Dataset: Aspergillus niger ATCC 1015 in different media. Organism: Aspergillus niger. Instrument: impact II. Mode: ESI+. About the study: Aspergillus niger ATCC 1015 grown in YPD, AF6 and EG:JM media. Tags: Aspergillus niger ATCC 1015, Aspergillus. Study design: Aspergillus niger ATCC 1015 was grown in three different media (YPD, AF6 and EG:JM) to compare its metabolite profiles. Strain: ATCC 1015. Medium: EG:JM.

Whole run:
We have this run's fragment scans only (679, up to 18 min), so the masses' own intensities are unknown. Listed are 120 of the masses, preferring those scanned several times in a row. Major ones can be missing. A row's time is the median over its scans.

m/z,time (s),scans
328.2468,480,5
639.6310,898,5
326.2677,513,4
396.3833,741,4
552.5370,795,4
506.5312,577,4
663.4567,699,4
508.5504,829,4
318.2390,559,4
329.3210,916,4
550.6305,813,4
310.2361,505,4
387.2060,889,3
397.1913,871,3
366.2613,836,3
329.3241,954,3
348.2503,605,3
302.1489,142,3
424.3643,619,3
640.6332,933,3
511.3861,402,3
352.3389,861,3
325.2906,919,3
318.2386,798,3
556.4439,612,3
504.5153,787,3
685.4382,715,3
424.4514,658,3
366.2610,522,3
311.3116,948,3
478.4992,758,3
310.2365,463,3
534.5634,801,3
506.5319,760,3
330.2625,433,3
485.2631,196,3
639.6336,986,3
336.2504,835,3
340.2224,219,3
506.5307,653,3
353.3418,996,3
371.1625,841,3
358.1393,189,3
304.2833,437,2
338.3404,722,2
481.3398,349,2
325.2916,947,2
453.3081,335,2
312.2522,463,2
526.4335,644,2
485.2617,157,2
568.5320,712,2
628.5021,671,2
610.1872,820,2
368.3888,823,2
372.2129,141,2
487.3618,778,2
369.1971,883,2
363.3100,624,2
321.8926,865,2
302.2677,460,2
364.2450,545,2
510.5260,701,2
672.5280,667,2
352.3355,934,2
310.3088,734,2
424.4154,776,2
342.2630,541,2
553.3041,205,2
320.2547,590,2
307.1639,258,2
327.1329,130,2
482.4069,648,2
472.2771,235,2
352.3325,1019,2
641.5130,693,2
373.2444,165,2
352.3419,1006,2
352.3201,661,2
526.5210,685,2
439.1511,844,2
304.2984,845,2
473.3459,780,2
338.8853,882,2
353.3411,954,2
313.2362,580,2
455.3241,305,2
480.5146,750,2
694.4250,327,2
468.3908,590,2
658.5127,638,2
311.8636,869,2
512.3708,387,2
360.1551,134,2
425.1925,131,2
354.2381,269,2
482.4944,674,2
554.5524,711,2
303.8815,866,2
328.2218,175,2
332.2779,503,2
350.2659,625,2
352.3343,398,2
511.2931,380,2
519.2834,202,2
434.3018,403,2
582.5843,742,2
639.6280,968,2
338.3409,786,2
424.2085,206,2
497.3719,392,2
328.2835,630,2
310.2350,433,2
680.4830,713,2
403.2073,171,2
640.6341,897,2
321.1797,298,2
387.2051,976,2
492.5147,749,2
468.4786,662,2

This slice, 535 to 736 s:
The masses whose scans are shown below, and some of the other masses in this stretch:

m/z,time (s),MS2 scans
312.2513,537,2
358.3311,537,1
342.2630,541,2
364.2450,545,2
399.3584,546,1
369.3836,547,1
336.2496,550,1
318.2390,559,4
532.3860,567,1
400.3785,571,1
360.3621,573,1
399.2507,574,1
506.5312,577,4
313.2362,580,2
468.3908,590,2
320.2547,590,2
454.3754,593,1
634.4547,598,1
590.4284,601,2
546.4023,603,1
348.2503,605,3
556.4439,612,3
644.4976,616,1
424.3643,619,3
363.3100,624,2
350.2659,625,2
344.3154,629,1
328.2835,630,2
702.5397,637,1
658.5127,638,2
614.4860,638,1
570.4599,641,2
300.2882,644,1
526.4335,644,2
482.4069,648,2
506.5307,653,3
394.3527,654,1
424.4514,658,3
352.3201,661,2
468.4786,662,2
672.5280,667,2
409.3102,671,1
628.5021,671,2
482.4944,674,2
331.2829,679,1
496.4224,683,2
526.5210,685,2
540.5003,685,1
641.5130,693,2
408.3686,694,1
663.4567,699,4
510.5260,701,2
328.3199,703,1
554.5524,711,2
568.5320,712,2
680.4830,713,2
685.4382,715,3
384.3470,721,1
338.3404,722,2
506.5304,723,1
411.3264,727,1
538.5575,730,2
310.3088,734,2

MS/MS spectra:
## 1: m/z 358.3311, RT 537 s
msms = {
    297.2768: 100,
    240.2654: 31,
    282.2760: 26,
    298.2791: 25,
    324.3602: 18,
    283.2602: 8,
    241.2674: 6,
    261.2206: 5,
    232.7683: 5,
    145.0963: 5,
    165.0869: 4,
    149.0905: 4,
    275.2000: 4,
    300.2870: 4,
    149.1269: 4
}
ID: Ion formula probably C21H44NO3+. (p = 0.58).
Assigned peaks: 282.2760 C18H36NO+ (loss of C3H8O2); 283.2602 C18H35O2+ (loss of C3H9NO); 297.2768 C19H37O2+ (loss of C2H7NO); 300.2870 C18H38NO2+ (loss of C3H6O)

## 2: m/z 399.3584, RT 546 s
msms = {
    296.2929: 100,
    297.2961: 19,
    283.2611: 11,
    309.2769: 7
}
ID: [M+H]+ of C23H46N2O3; probably pendecamaine, CCCCCCCCCCCCCCCC(=O)NCCC[N+](C)(C)CC(=O)[O-] or a near isomer. (p = 0.80). Likely class: Carboxylic acids and derivatives.
Assigned peaks: 283.2611 C18H35O2+ (loss of C5H12N2O); 296.2929 C19H38NO+ (loss of C4H9NO2); 309.2769 C20H37O2+ (loss of C3H10N2O)

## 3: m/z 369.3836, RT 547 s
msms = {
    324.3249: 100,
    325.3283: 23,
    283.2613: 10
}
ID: [M+H]+ of C23H48N2O; a weak lead is Stearamidopropyl dimethylamine, CCCCCCCCCCCCCCCCCC(=O)NCCCN(C)C or something close to it. (p = 0.53). Likely class: Fatty Acyls.
Possible structures for C23H48N2O [M+H]+ (probability): Stearamidopropyl dimethylamine, CCCCCCCCCCCCCCCCCC(=O)NCCCN(C)C, p=0.47; not listed, p=0.53
Assigned peaks: 324.3249 C21H42NO+ (loss of C2H7N)

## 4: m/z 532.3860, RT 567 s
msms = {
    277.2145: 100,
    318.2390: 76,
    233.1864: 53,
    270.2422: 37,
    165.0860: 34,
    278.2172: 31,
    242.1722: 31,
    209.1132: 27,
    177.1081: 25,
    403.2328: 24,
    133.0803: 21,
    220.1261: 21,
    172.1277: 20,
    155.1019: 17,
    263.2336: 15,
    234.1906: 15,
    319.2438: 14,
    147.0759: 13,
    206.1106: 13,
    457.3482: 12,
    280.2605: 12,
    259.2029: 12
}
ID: The ion is C28H54NO8+. (p = 0.93). Likely class: Benzene and substituted derivatives. This scan alone may not settle the call.
Assigned peaks: 242.1722 C13H24NO3+; 259.2029 C18H27O+; 270.2422 C16H32NO2+; 277.2145 C18H29O2+; 280.2605 C18H34NO+; 403.2328 C20H35O8+ (loss of C8H19N); 457.3482 C26H49O6+ (loss of C2H5NO2)

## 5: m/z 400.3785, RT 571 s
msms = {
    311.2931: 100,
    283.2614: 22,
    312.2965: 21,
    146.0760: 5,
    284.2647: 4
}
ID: Ion formula probably C24H50NO3+. (p = 0.86).
Possible structures for C24H50NO3 [M]+ (probability): 2-hydroxyethyl-dimethyl-(2-octadecanoyloxyethyl)azanium, CCCCCCCCCCCCCCCCCC(=O)OCC[N+](C)(C)CCO, p=0.28; not listed, p=0.72
Assigned peaks: 283.2614 C18H35O2+ (loss of C6H15NO); 311.2931 C20H39O2+ (loss of C4H11NO)

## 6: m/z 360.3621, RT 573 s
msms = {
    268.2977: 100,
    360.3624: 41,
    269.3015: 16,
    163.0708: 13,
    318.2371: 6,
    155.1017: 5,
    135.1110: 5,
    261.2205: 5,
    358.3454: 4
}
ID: [M]+ of C25H46N; a weak lead is Cetalkonium, CCCCCCCCCCCCCCCC[N+](C)(C)Cc1ccccc1 or something close to it. (p = 0.56). Likely class: Benzene and substituted derivatives.
Assigned peaks: 268.2977 C18H38N+ (loss of C7H8); 360.3624 C25H46N+ precursor

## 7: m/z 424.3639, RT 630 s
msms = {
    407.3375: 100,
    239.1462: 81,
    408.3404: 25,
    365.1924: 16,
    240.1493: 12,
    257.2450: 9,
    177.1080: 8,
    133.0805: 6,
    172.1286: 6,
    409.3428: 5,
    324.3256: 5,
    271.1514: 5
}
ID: [M+NH4]+ of C22H46O6; probably Laureth-5, CCCCCCCCCCCCOCCOCCOCCOCCOCCO or a near isomer. (p = 0.83).
Assigned peaks: 239.1462 C10H23O6+ (loss of C12H27N); 324.3256 C21H42NO+; 407.3375 C22H47O6+ (loss of NH3)

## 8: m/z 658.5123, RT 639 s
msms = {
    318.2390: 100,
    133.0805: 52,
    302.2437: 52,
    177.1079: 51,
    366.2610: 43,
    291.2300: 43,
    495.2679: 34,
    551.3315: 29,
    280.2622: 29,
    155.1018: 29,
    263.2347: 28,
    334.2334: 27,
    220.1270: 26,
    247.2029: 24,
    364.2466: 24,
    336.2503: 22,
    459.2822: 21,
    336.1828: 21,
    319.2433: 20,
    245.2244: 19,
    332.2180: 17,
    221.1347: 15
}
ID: Ion formula probably C33H72NO11+. This spectrum alone may not be enough to confirm it. (p = 0.69).
Assigned peaks: 221.1347 C17H17+; 245.2244 C18H29+; 247.2029 C17H27O+; 263.2347 C18H31O+; 280.2622 C18H34NO+; 291.2300 C19H31O2+; 459.2822 C20H43O11+ (loss of C13H29N)

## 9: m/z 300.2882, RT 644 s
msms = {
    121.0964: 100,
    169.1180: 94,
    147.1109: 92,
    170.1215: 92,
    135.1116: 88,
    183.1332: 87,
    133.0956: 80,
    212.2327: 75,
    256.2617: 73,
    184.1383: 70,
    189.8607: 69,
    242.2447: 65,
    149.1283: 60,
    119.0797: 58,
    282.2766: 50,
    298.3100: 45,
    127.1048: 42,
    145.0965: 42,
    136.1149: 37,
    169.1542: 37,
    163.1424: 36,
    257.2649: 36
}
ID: Ion formula probably C18H38NO2+. Much of the strong signal is not assigned to this ion.

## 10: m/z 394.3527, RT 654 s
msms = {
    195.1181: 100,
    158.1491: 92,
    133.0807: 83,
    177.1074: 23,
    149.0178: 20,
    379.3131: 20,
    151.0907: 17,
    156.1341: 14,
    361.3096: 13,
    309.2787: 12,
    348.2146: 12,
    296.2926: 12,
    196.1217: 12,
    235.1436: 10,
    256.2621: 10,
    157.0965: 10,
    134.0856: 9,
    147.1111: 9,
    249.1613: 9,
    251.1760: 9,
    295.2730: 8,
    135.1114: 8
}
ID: Ion formula probably C21H48NO5+. Much of the strong signal is not assigned to this ion.

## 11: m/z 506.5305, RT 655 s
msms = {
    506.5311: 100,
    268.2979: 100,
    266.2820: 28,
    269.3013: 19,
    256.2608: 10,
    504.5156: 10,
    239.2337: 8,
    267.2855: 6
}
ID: Ion formula probably C34H68NO+. (p = 0.69).
Possible structures for C34H67NO [M+H]+ (probability): N-[(Z)-octadec-9-enyl]hexadecanamide, CCCCCCCCC=CCCCCCCCCNC(=O)CCCCCCCCCCCCCCC, p=0.34; not listed, p=0.66
Assigned peaks: 256.2608 C16H34NO+; 266.2820 C18H36N+; 268.2979 C18H38N+; 506.5311 C34H68NO+ precursor

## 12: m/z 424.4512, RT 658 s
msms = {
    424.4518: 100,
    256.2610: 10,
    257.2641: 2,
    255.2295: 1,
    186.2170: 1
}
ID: Ion C28H58NO+, likely [M+H]+ of C28H57NO; structure open. (p = 0.86). Likely class: Fatty Acyls.
Possible structures for C28H57NO [M+H]+ (probability): N-dodecylhexadecanamide, CCCCCCCCCCCCCCCC(=O)NCCCCCCCCCCCC, p=0.46; not listed, p=0.54
Assigned peaks: 256.2610 C16H34NO+ (loss of C12H24); 424.4518 C28H58NO+ precursor

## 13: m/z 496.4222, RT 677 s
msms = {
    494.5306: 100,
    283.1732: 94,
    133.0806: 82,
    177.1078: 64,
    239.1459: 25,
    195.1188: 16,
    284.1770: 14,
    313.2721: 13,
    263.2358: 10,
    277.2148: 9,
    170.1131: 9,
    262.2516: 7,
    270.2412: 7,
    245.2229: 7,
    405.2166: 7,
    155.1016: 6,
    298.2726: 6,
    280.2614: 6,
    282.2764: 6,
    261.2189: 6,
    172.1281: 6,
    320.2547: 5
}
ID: Ion formula probably C26H58NO7+. Much of the strong signal is not assigned to this ion.

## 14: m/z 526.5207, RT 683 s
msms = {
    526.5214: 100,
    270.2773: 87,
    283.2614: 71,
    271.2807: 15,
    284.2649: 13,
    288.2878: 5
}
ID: Ion formula probably C33H68NO3+. This spectrum alone may not be enough to confirm it. (p = 0.63).
Assigned peaks: 270.2773 C17H36NO+; 283.2614 C18H35O2+; 288.2878 C17H38NO2+; 526.5214 C33H68NO3+ precursor

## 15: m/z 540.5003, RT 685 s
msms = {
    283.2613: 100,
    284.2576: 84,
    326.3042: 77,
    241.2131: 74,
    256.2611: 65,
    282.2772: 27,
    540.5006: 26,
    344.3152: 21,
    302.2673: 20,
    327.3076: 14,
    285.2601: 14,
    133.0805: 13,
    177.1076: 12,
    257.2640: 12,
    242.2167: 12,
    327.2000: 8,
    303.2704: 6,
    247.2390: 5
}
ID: Ion formula probably C33H66NO4+. (p = 0.84).
Assigned peaks: 256.2611 C16H34NO+; 282.2772 C18H36NO+; 283.2613 C18H35O2+; 284.2576 C17H34NO2+; 302.2673 C17H36NO3+; 326.3042 C20H40NO2+; 344.3152 C20H42NO3+ (loss of C13H24O); 540.5006 C33H66NO4+ precursor

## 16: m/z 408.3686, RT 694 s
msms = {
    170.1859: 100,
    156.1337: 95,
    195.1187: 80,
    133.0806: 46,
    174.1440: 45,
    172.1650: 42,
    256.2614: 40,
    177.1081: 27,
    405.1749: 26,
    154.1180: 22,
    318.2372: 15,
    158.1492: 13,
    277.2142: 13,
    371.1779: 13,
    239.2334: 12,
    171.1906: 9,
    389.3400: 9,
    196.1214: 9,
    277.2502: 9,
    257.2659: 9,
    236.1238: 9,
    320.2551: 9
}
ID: Ion formula probably C22H50NO5+. This spectrum alone may not be enough to confirm it. Much of the strong signal is not assigned to this ion.

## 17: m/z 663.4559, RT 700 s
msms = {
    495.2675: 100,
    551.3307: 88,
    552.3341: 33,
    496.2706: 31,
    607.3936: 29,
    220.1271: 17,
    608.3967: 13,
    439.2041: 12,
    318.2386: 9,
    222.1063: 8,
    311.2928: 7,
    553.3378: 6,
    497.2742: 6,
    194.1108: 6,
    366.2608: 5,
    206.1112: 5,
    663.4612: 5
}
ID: Likely Tris(2,4-di-tert-butylphenyl)phosphate, CC(C)(C)c1ccc(OP(=O)(Oc2ccc(C(C)(C)C)cc2C(C)(C)C)Oc2ccc(C(C)(C)C)cc2C(C)(C)C)c(C(C)(C)C)c1 (C42H63O4P, [M+H]+). (p = 0.81). Likely class: Organic phosphoric acids and derivatives.
Possible structures for C42H63O4P [M+H]+ (probability): Tris(2,4-di-tert-butylphenyl)phosphate, CC(C)(C)c1ccc(OP(=O)(Oc2ccc(C(C)(C)C)cc2C(C)(C)C)Oc2ccc(C(C)(C)C)cc2C(C)(C)C)c(C(C)(C)C)c1, p=0.81; not listed, p=0.19
Assigned peaks: 439.2041 C26H32O4P+; 495.2675 C30H40O4P+ (loss of C12H24); 551.3307 C34H48O4P+ (loss of C8H16); 607.3936 C38H56O4P+ (loss of C4H8)

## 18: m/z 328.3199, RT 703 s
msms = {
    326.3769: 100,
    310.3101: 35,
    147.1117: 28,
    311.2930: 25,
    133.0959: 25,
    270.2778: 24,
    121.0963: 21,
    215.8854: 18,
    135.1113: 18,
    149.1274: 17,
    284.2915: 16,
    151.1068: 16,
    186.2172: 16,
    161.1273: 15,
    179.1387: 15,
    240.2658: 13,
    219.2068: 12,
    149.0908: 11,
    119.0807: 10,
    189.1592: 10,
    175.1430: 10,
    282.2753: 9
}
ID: Ion formula probably C20H42NO2+. Much of the strong signal is not assigned to this ion.

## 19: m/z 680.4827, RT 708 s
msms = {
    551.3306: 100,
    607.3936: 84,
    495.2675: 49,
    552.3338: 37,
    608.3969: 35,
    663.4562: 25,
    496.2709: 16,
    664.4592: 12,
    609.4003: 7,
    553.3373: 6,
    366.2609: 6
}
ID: Likely Tris(2,4-di-tert-butylphenyl)phosphate, CC(C)(C)c1ccc(OP(=O)(Oc2ccc(C(C)(C)C)cc2C(C)(C)C)Oc2ccc(C(C)(C)C)cc2C(C)(C)C)c(C(C)(C)C)c1 (C42H63O4P, [M+NH4]+). (p = 0.80). Likely class: Organic phosphoric acids and derivatives.
Possible structures for C42H63O4P [M+NH4]+ (probability): Tris(2,4-di-tert-butylphenyl)phosphate, CC(C)(C)c1ccc(OP(=O)(Oc2ccc(C(C)(C)C)cc2C(C)(C)C)Oc2ccc(C(C)(C)C)cc2C(C)(C)C)c(C(C)(C)C)c1, p=0.80; not listed, p=0.20
Assigned peaks: 495.2675 C30H40O4P+ (loss of C12H27N); 551.3306 C34H48O4P+ (loss of C8H19N); 607.3936 C38H56O4P+ (loss of C4H11N); 663.4562 C42H64O4P+ (loss of NH3)

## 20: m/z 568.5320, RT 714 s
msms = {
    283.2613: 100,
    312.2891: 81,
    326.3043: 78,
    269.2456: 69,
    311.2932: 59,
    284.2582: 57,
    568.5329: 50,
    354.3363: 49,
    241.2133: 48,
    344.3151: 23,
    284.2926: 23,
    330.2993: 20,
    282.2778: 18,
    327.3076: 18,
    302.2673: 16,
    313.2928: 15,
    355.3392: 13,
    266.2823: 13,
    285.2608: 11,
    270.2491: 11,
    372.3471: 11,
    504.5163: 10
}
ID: Ion formula probably C35H70NO4+. (p = 0.54).
Assigned peaks: 266.2823 C18H36N+; 269.2456 C17H33O2+; 282.2778 C18H36NO+; 283.2613 C18H35O2+; 284.2582 C17H34NO2+; 284.2926 C18H38NO+; 302.2673 C17H36NO3+; 311.2932 C20H39O2+; 312.2891 C19H38NO2+; 326.3043 C20H40NO2+; 330.2993 C19H40NO3+; 344.3151 C20H42NO3+; 354.3363 C22H44NO2+; 372.3471 C22H46NO3+ (loss of C13H24O); 504.5163 C34H66NO+ (loss of CH2O2 + H2O); 568.5329 C35H70NO4+ precursor

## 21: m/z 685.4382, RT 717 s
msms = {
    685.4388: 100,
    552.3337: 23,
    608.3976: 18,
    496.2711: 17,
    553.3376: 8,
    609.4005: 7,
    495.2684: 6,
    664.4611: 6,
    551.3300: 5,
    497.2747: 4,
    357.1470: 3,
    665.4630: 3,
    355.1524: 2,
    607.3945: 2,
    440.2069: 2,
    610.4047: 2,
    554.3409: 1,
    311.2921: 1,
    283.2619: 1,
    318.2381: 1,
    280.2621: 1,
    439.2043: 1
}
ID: Elutes with scan 19, and the two masses fit one molecule, C42H63O4P, as [M+NH4]+ there and [M+Na]+ here. That would make the ion C42H63NaO4P+.

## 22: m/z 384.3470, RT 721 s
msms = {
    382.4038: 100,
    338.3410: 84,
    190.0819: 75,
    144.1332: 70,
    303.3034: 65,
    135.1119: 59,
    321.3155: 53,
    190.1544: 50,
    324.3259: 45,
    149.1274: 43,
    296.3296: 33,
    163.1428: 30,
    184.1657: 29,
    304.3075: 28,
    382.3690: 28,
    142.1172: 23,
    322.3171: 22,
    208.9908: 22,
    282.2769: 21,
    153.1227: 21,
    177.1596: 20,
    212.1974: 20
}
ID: Ion C23H46NO3+, likely [M+H]+ of C23H45NO3; structure open. Much of the strong signal is not assigned to this ion.

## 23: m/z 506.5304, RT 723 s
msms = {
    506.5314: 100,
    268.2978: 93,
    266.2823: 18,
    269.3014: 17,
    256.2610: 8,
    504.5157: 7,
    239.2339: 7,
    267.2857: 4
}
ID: Ion formula probably C34H68NO+. (p = 0.69).
Possible structures for C34H67NO [M+H]+ (probability): N-[(Z)-octadec-9-enyl]hexadecanamide, CCCCCCCCC=CCCCCCCCCNC(=O)CCCCCCCCCCCCCCC, p=0.34; not listed, p=0.66
Assigned peaks: 256.2610 C16H34NO+; 266.2823 C18H36N+; 268.2978 C18H38N+; 506.5314 C34H68NO+ precursor

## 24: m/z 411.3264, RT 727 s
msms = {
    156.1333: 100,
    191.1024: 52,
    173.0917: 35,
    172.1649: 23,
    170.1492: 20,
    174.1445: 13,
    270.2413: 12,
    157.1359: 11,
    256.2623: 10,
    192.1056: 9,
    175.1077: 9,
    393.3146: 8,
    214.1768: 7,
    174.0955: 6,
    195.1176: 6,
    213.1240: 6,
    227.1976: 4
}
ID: Ion formula probably C28H43O2+. Much of the strong signal is not assigned to this ion.

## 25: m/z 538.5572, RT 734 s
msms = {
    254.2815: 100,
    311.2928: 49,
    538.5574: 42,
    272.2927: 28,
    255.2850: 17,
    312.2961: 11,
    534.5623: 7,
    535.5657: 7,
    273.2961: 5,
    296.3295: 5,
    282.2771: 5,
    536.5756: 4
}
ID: Ion formula probably C35H72NO2+. This scan alone may not settle the call. (p = 0.71).
Assigned peaks: 254.2815 C17H36N+; 272.2927 C17H38NO+; 282.2771 C18H36NO+; 296.3295 C20H42N+; 311.2928 C20H39O2+; 538.5574 C35H72NO2+ precursor

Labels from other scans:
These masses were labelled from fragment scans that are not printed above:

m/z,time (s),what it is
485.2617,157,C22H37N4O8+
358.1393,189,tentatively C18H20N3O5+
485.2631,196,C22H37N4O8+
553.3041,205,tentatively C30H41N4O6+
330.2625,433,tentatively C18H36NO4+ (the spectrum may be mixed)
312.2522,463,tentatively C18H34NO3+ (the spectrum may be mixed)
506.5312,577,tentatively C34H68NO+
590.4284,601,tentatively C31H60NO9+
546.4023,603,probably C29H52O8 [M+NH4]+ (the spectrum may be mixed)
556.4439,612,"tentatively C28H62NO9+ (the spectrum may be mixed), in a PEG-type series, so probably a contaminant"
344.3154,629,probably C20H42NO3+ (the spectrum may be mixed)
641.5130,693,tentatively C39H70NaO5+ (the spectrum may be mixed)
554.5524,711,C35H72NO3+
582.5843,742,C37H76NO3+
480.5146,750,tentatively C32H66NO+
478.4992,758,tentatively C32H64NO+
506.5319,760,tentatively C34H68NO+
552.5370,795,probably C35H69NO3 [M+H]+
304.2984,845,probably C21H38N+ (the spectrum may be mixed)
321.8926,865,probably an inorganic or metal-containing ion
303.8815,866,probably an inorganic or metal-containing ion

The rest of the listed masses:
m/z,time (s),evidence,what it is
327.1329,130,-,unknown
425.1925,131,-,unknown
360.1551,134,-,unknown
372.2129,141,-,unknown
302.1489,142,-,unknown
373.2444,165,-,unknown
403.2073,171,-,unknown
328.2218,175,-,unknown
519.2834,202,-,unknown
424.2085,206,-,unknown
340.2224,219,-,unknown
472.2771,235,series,"likely a PEG-type polymer or detergent, one of a series 44.026 Da apart in neutral mass"
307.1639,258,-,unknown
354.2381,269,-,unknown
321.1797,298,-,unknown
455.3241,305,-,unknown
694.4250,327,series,"likely a PEG-type polymer or detergent, one of a series 44.026 Da apart in neutral mass"
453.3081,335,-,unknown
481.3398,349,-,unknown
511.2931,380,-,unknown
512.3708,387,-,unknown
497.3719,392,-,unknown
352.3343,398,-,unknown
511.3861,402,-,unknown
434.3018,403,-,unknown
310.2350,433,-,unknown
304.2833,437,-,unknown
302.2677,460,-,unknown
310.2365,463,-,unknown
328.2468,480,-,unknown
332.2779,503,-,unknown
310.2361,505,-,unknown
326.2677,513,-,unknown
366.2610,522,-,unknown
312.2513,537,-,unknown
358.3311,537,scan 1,tentatively C21H44NO3+
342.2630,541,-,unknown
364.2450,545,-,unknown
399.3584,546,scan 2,"likely pendecamaine or an isomer, C23H46N2O3 [M+H]+, usually a lab contaminant"
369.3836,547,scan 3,"tentatively Stearamidopropyl dimethylamine or an isomer, C23H48N2O [M+H]+, usually a lab contaminant"
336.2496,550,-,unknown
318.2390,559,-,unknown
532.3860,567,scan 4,probably C28H54NO8+
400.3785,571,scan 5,tentatively C24H50NO3+
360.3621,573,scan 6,"tentatively Cetalkonium or an isomer, C25H46N [M]+, usually a lab contaminant"
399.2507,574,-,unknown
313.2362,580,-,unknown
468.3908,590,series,"likely a PEG-type polymer or detergent, one of a series 44.026 Da apart in neutral mass"
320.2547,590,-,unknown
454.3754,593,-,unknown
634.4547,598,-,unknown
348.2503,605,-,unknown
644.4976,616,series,"likely a PEG-type polymer or detergent, one of a series 44.026 Da apart in neutral mass"
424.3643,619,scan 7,"likely Laureth-5 or an isomer, C22H46O6 [M+NH4]+, usually a lab contaminant"
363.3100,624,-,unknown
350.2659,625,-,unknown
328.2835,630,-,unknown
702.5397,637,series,"likely a PEG-type polymer or detergent, one of a series 44.026 Da apart in neutral mass"
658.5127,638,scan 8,"tentatively C33H72NO11+, in a PEG-type series, so probably a contaminant"
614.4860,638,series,"likely a PEG-type polymer or detergent, one of a series 44.026 Da apart in neutral mass"
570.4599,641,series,"likely a PEG-type polymer or detergent, one of a series 44.026 Da apart in neutral mass"
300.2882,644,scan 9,tentatively C18H38NO2+ (the spectrum may be mixed)
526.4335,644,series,"likely a PEG-type polymer or detergent, one of a series 44.026 Da apart in neutral mass"
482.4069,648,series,"likely a PEG-type polymer or detergent, one of a series 44.026 Da apart in neutral mass"
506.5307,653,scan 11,tentatively C34H68NO+
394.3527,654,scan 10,"tentatively C21H48NO5+ (the spectrum may be mixed), in a PEG-type series, so probably a contaminant"
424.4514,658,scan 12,probably C28H57NO [M+H]+
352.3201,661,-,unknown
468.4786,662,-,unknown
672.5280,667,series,"likely a PEG-type polymer or detergent, one of a series 44.026 Da apart in neutral mass"
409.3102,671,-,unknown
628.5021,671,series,"likely a PEG-type polymer or detergent, one of a series 44.026 Da apart in neutral mass"
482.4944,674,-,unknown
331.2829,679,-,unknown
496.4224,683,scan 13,"tentatively C26H58NO7+ (the spectrum may be mixed), in a PEG-type series, so probably a contaminant"
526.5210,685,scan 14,tentatively C33H68NO3+
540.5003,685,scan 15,tentatively C33H66NO4+
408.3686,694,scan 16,tentatively C22H50NO5+ (the spectrum may be mixed)
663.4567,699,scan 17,"likely Tris(2,4-di-tert-butylphenyl)phosphate, C42H63O4P [M+H]+, usually a lab contaminant"
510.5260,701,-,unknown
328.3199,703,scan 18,tentatively C20H42NO2+ (the spectrum may be mixed)
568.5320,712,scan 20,tentatively C35H70NO4+
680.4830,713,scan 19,"likely Tris(2,4-di-tert-butylphenyl)phosphate, C42H63O4P [M+NH4]+, usually a lab contaminant"
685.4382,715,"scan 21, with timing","probably [M+Na]+ of the molecule that gives 680.4830 (likely Tris(2,4-di-tert-butylphenyl)phosphate), usually a lab contaminant"
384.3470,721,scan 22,probably C23H45NO3 [M+H]+ (the spectrum may be mixed)
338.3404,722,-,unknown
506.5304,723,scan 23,tentatively C34H68NO+
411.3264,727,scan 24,tentatively C28H43O2+ (the spectrum may be mixed)
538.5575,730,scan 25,tentatively C35H72NO2+
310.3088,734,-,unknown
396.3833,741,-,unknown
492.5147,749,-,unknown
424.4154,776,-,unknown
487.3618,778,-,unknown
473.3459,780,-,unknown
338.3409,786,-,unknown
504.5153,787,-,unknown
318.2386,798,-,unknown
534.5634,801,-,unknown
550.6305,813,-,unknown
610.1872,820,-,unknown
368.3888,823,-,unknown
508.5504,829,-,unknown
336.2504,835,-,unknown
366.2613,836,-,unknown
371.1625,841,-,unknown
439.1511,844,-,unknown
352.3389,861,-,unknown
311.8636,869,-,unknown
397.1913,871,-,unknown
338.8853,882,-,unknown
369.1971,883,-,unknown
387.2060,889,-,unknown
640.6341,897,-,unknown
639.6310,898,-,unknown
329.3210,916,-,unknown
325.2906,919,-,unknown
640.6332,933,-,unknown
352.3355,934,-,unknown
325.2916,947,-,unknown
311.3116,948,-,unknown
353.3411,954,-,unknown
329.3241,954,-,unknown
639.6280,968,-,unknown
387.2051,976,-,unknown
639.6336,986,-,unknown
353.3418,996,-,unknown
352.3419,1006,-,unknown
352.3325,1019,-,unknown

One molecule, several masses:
- At 713 s, 2 masses probably come from one molecule, likely Tris(2,4-di-tert-butylphenyl)phosphate (C42H63O4P), usually a lab contaminant: 680.4830 [M+NH4]+ and 685.4382 [M+Na]+.